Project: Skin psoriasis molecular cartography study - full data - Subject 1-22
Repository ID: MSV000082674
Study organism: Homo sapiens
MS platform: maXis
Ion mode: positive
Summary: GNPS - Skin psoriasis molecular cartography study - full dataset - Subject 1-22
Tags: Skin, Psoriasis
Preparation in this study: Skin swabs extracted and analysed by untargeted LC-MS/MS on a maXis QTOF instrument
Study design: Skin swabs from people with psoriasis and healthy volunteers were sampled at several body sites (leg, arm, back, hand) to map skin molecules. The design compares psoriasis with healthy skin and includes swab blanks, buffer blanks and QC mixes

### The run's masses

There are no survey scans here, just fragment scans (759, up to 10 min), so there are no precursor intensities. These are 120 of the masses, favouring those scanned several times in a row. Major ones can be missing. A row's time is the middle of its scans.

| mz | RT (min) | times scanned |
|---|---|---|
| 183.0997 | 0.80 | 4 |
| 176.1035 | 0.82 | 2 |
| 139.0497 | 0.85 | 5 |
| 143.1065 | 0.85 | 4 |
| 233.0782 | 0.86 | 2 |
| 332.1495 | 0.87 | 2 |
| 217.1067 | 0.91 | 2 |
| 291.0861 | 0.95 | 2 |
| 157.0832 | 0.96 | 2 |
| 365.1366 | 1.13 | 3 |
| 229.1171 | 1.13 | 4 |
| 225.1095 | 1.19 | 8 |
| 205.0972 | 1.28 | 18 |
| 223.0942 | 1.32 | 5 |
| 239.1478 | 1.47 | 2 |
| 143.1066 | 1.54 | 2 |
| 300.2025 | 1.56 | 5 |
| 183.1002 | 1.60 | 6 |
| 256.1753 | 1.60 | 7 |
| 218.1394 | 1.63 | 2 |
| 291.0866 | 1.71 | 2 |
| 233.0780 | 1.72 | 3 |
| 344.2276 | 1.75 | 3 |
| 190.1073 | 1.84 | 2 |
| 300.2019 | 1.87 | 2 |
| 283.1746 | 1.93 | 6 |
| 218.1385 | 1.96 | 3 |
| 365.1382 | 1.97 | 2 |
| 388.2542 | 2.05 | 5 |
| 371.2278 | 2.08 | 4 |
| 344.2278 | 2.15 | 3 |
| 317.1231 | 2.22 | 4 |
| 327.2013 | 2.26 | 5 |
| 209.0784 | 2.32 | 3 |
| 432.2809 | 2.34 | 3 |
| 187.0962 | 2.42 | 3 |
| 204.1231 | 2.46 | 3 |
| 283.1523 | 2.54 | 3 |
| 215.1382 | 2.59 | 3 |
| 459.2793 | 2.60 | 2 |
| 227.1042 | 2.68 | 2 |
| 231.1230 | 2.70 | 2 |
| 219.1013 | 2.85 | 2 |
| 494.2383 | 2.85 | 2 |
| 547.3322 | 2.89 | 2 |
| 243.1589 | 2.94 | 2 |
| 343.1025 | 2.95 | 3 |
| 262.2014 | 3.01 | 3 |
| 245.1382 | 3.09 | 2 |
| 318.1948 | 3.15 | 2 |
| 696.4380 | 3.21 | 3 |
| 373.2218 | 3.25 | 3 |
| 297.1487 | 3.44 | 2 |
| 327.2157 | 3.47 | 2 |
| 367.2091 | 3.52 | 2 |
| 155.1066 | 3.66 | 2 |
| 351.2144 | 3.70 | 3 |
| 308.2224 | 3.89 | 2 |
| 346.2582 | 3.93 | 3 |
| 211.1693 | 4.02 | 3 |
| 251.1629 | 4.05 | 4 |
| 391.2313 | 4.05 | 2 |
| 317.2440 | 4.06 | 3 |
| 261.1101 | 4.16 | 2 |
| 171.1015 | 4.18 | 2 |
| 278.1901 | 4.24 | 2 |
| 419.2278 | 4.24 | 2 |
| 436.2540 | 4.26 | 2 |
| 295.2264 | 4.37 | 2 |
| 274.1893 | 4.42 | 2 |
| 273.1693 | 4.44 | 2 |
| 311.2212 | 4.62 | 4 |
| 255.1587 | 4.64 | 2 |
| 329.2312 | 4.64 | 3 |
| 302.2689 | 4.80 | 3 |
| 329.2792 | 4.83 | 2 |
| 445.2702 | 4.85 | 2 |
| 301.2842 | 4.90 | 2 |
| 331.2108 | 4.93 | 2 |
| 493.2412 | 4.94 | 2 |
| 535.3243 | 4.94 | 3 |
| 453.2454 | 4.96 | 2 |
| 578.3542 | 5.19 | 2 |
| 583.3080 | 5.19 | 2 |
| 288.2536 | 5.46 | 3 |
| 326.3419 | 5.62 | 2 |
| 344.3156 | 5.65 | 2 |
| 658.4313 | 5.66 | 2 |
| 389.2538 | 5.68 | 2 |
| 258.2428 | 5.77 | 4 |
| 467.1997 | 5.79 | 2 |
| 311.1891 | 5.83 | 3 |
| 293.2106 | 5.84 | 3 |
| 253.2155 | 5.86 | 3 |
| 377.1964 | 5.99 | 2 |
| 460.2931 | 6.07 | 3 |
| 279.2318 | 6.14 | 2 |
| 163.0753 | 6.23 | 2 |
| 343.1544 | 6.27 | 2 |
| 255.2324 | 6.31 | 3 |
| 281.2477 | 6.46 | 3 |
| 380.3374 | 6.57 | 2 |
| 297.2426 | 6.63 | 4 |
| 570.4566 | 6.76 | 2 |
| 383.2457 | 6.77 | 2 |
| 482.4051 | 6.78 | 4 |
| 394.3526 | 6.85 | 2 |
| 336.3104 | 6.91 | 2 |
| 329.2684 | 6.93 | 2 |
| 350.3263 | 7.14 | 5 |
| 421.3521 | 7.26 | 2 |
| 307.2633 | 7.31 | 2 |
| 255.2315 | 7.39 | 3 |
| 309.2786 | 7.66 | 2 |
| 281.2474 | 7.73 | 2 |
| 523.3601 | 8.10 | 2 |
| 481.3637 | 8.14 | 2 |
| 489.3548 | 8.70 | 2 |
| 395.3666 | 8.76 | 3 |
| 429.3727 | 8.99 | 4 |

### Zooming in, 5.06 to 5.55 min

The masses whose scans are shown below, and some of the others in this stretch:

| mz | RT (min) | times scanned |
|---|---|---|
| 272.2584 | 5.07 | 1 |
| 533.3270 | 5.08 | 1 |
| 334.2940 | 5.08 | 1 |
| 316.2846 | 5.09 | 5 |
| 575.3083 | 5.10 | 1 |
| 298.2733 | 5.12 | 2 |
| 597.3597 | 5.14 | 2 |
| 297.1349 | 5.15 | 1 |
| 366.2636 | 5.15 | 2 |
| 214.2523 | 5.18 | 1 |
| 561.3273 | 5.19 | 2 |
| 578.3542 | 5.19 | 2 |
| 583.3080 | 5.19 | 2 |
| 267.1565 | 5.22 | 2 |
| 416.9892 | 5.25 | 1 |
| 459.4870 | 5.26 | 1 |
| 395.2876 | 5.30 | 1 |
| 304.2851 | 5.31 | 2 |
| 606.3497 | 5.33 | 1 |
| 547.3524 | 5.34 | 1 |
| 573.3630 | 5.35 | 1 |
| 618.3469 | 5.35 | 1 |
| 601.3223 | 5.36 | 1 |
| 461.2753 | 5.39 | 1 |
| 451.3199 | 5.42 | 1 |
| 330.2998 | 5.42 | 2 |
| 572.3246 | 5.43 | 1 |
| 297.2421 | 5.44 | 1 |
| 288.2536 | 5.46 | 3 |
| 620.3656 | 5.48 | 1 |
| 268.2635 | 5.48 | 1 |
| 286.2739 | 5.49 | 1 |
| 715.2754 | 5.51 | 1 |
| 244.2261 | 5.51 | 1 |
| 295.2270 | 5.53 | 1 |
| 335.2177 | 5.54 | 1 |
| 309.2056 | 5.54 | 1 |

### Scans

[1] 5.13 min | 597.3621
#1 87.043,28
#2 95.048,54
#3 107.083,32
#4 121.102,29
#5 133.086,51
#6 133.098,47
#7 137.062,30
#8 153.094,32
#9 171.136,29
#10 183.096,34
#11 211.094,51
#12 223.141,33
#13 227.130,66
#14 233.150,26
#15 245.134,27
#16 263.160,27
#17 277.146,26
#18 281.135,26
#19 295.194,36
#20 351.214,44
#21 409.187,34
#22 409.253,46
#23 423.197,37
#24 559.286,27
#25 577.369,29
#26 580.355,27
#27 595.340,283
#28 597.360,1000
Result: Small ions: 121.102 C9H13+, 87.043 C4H7O2+.

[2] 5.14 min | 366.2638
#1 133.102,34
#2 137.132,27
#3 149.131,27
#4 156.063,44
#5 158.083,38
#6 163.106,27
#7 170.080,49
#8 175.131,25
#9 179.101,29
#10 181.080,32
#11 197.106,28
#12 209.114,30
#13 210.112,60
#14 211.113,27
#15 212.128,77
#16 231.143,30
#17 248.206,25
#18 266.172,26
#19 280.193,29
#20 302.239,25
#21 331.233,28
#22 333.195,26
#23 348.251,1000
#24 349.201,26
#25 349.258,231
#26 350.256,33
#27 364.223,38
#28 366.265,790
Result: Tentative composition C21H36NO4+. Estimated probability 0.61.
Peak assignments:
m/z 170.080 C8H12NO3+ loss of C13H24O
m/z 210.112 C11H16NO3+ loss of C10H20O
m/z 212.128 C11H18NO3+ loss of C10H18O
m/z 348.251 C21H34NO3+ loss of H2O
m/z 349.258 C21H35NO3+•
m/z 366.265 C21H36NO4+ (precursor)

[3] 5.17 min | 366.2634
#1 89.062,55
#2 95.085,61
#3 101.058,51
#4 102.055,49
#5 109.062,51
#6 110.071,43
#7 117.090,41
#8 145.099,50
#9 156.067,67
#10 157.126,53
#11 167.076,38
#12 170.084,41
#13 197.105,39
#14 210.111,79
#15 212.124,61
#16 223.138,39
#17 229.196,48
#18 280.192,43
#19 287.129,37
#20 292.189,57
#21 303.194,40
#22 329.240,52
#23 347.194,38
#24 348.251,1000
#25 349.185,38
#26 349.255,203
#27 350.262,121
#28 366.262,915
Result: Tentative composition C21H36NO4+. Estimated probability 0.79.
Peak assignments:
m/z 95.085 C7H11+
m/z 102.055 C4H8NO2+
m/z 117.090 C6H13O2+
m/z 210.111 C11H16NO3+ loss of C10H20O
m/z 280.192 C16H26NO3+ loss of C5H10O
m/z 292.189 C17H26NO3+ loss of C4H10O
m/z 348.251 C21H34NO3+ loss of H2O
m/z 366.262 C21H36NO4+ (precursor)

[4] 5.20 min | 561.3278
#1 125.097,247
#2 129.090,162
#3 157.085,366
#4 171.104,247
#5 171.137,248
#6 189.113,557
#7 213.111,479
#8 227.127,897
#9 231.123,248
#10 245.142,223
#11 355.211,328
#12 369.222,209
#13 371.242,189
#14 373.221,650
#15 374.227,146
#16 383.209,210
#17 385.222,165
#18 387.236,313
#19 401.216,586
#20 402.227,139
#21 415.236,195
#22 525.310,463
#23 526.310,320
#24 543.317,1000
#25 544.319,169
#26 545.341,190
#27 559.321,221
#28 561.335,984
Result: Losses from the precursor: H2O to 543.317. Small ions: 125.097 C8H13O+.

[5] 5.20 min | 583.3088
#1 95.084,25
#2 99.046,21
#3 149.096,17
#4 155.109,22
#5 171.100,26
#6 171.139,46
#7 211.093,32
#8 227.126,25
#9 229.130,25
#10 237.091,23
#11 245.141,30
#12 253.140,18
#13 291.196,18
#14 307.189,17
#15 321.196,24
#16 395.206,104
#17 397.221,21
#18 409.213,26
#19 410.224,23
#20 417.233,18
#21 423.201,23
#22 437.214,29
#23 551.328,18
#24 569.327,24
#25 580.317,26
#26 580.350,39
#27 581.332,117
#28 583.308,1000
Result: The ion is C28H48NaO11+. This ion alone may not settle the call.

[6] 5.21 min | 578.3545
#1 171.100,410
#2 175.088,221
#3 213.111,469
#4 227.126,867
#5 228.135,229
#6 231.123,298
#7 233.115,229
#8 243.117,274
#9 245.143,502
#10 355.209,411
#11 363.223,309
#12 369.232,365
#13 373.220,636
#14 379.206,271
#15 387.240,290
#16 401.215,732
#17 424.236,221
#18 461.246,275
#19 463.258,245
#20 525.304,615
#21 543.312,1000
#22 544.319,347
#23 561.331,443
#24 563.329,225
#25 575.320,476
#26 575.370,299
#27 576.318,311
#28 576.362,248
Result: The ion is C28H52NO11+. This scan alone may not settle the call. Estimated probability 0.92.
Peak assignments:
m/z 213.111 C11H17O4+
m/z 227.126 C12H19O4+
m/z 231.123 C11H19O5+
m/z 233.115 C14H17O3+
m/z 243.117 C19H15+
m/z 355.209 C19H31O6+
m/z 373.220 C19H33O7+
m/z 401.215 C20H33O8+ loss of C8H19NO3
m/z 463.258 C25H37NO7+•
m/z 525.304 C28H45O9+ loss of 2 H2O + NH3
m/z 543.312 C28H47O10+ loss of H2O + NH3
m/z 544.319 C28H48O10+•
m/z 563.329 C27H49NO11+•

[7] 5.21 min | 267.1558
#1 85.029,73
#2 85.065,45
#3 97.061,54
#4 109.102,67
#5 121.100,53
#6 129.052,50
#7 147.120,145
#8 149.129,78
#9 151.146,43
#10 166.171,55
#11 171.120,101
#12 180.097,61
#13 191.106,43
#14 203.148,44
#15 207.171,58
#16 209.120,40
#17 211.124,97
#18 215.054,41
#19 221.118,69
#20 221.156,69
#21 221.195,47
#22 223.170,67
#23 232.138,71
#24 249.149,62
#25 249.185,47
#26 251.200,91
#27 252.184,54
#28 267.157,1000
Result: Small ions: 109.102 C8H13+, 85.029 C4H5O2+.

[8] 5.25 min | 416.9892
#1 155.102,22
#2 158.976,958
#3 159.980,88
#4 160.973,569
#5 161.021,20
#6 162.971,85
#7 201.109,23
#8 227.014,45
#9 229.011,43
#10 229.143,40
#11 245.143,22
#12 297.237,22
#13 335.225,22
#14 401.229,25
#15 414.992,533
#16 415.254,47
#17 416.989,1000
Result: Reads as inorganic or metal-containing ion. Estimated probability 0.80.

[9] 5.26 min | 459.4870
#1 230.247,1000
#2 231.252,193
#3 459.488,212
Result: Tentative composition C28H63N2O2+. This scan alone may not settle the call. Estimated probability 0.67.
Peak assignments:
m/z 230.247 C14H32NO+
m/z 459.488 C28H63N2O2+ (precursor)

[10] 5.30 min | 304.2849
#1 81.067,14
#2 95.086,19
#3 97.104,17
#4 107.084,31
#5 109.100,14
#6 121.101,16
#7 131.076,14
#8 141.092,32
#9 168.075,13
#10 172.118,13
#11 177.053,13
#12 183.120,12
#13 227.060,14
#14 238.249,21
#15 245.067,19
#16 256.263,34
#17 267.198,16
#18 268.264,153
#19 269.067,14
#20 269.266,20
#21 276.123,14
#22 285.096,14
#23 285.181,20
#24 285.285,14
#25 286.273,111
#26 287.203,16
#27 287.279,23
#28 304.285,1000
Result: Tentative composition C17H38NO3+. Estimated probability 0.86.
Peak assignments:
m/z 95.086 C7H11+
m/z 107.084 C8H11+
m/z 109.100 C8H13+
m/z 121.101 C9H13+
m/z 256.263 C16H34NO+ loss of CH4O2
m/z 268.264 C17H34NO+ loss of 2 H2O
m/z 286.273 C17H36NO2+ loss of H2O
m/z 304.285 C17H38NO3+ (precursor)

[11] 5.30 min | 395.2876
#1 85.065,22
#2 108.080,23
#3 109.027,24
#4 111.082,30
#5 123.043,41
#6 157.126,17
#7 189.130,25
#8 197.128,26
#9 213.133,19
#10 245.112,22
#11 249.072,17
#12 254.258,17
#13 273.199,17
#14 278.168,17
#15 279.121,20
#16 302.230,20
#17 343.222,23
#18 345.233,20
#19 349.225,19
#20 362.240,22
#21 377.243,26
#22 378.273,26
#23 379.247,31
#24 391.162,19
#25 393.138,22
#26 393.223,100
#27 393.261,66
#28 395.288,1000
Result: Tentative composition C20H40N2NaO4+. This ion alone may not settle the call.

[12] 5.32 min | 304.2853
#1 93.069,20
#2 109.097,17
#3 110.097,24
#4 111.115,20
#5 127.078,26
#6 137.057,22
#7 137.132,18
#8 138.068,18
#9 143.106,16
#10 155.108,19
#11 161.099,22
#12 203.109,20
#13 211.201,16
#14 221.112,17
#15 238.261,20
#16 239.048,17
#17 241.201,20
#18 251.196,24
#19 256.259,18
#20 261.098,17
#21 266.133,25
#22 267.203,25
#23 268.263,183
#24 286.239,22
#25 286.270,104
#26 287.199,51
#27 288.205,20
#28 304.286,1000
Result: Tentative composition C17H38NO3+.

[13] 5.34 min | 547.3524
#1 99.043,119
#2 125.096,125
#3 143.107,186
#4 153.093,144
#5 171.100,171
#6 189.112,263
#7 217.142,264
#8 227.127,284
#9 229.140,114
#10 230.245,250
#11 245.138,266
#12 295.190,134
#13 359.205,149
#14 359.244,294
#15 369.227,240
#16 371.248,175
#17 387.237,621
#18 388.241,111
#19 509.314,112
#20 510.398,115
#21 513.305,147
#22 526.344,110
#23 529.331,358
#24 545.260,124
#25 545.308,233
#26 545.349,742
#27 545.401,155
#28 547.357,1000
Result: Small ions: 143.107 C8H15O2+.

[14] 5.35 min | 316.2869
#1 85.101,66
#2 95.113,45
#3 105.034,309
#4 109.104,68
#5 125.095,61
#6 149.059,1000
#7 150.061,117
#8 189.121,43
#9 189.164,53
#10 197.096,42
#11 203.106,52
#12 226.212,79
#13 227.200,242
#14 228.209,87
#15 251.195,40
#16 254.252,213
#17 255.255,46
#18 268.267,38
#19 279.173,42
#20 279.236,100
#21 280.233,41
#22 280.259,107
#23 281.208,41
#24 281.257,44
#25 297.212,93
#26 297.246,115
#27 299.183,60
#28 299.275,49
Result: Tentative composition C18H38NO3+. This scan alone may not settle the call.

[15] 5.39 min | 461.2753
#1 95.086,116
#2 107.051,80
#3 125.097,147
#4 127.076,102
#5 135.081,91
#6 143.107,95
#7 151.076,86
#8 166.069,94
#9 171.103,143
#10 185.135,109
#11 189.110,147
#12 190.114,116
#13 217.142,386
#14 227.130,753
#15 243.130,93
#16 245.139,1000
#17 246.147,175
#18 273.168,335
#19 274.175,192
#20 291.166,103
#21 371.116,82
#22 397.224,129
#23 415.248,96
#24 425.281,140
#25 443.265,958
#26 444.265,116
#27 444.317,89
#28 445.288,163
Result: Tentative composition C24H37N4O5+. Estimated probability 0.57.
Peak assignments:
m/z 95.086 C7H11+
m/z 127.076 C7H11O2+
m/z 135.081 C9H11O+
m/z 143.107 C8H15O2+
m/z 171.103 C12H13N+•
m/z 217.142 C11H21O4+
m/z 246.147 C15H20NO2+
m/z 273.168 C14H25O5+ loss of C10H12N4
m/z 274.175 C12H24N3O4+ loss of C12H13NO
m/z 291.166 C11H23N4O5+ loss of C13H14
m/z 397.224 C22H29N4O3+
m/z 443.265 C24H35N4O4+ loss of H2O

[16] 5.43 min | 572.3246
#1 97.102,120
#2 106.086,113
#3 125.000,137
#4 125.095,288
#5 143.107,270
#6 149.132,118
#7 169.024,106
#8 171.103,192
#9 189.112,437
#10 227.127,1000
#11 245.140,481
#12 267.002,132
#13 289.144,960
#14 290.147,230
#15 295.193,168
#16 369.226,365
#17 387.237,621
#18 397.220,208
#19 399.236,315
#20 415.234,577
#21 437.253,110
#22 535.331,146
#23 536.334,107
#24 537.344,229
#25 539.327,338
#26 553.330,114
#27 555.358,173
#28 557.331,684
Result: Small ions: 149.132 C11H17+, 106.086 C4H12NO2+.

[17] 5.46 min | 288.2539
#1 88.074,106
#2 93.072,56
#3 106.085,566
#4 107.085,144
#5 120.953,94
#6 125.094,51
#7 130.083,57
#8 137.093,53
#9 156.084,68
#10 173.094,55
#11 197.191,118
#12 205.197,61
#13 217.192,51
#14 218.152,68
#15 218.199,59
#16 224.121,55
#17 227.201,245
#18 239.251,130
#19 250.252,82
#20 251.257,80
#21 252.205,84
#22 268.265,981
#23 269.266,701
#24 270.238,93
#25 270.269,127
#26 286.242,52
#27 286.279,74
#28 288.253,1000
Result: Tentative composition C16H34NO3+.

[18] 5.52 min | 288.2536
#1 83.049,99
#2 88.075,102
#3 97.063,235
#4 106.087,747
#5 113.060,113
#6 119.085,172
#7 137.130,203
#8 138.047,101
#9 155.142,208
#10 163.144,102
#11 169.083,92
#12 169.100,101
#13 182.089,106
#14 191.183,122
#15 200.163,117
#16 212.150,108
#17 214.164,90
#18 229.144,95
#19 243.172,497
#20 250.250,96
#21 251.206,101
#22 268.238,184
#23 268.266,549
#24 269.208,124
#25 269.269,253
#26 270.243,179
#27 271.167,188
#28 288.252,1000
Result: Tentative composition C16H34NO3+.

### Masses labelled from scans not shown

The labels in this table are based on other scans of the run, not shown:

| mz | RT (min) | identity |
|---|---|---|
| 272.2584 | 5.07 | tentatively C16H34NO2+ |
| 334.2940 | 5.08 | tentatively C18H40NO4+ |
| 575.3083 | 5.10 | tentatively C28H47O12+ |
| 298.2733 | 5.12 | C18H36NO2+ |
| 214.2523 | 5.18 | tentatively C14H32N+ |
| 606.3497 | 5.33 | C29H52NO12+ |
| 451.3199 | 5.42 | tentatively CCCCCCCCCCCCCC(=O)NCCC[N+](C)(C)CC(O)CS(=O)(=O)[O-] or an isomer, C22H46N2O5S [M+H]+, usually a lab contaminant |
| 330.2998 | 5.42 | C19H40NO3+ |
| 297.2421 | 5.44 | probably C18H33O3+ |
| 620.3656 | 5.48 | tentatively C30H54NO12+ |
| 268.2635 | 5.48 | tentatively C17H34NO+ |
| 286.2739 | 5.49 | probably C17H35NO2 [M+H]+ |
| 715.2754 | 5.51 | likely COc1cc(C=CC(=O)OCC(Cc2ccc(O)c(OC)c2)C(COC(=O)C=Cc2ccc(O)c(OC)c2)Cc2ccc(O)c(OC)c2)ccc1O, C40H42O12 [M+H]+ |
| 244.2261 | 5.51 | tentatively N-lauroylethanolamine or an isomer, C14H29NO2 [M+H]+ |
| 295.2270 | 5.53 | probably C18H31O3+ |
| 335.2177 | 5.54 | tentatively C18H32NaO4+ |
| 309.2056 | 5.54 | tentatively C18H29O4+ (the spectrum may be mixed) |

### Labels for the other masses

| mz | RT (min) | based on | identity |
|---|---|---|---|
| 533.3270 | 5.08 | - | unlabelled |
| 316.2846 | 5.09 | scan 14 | tentatively C18H38NO3+ |
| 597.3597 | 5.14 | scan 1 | unlabelled |
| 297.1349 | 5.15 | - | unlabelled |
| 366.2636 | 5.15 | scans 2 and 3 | tentatively C21H36NO4+ |
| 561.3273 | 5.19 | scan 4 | unlabelled |
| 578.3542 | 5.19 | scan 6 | probably C28H52NO11+ |
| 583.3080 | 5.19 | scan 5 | probably C28H48NaO11+ |
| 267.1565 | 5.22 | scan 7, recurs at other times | unlabelled (perhaps background, or a peak's tail) |
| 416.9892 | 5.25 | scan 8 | probably an inorganic or metal-containing ion |
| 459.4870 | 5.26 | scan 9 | tentatively C28H63N2O2+ |
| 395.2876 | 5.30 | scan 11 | tentatively C20H40N2NaO4+ |
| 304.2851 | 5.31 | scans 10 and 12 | tentatively C17H38NO3+ |
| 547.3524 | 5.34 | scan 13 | unlabelled |
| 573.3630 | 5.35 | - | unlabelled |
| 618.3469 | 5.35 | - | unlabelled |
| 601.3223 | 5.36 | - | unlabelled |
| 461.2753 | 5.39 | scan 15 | tentatively C24H37N4O5+ |
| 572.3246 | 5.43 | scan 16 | unlabelled |
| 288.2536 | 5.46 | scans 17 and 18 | tentatively C16H34NO3+ |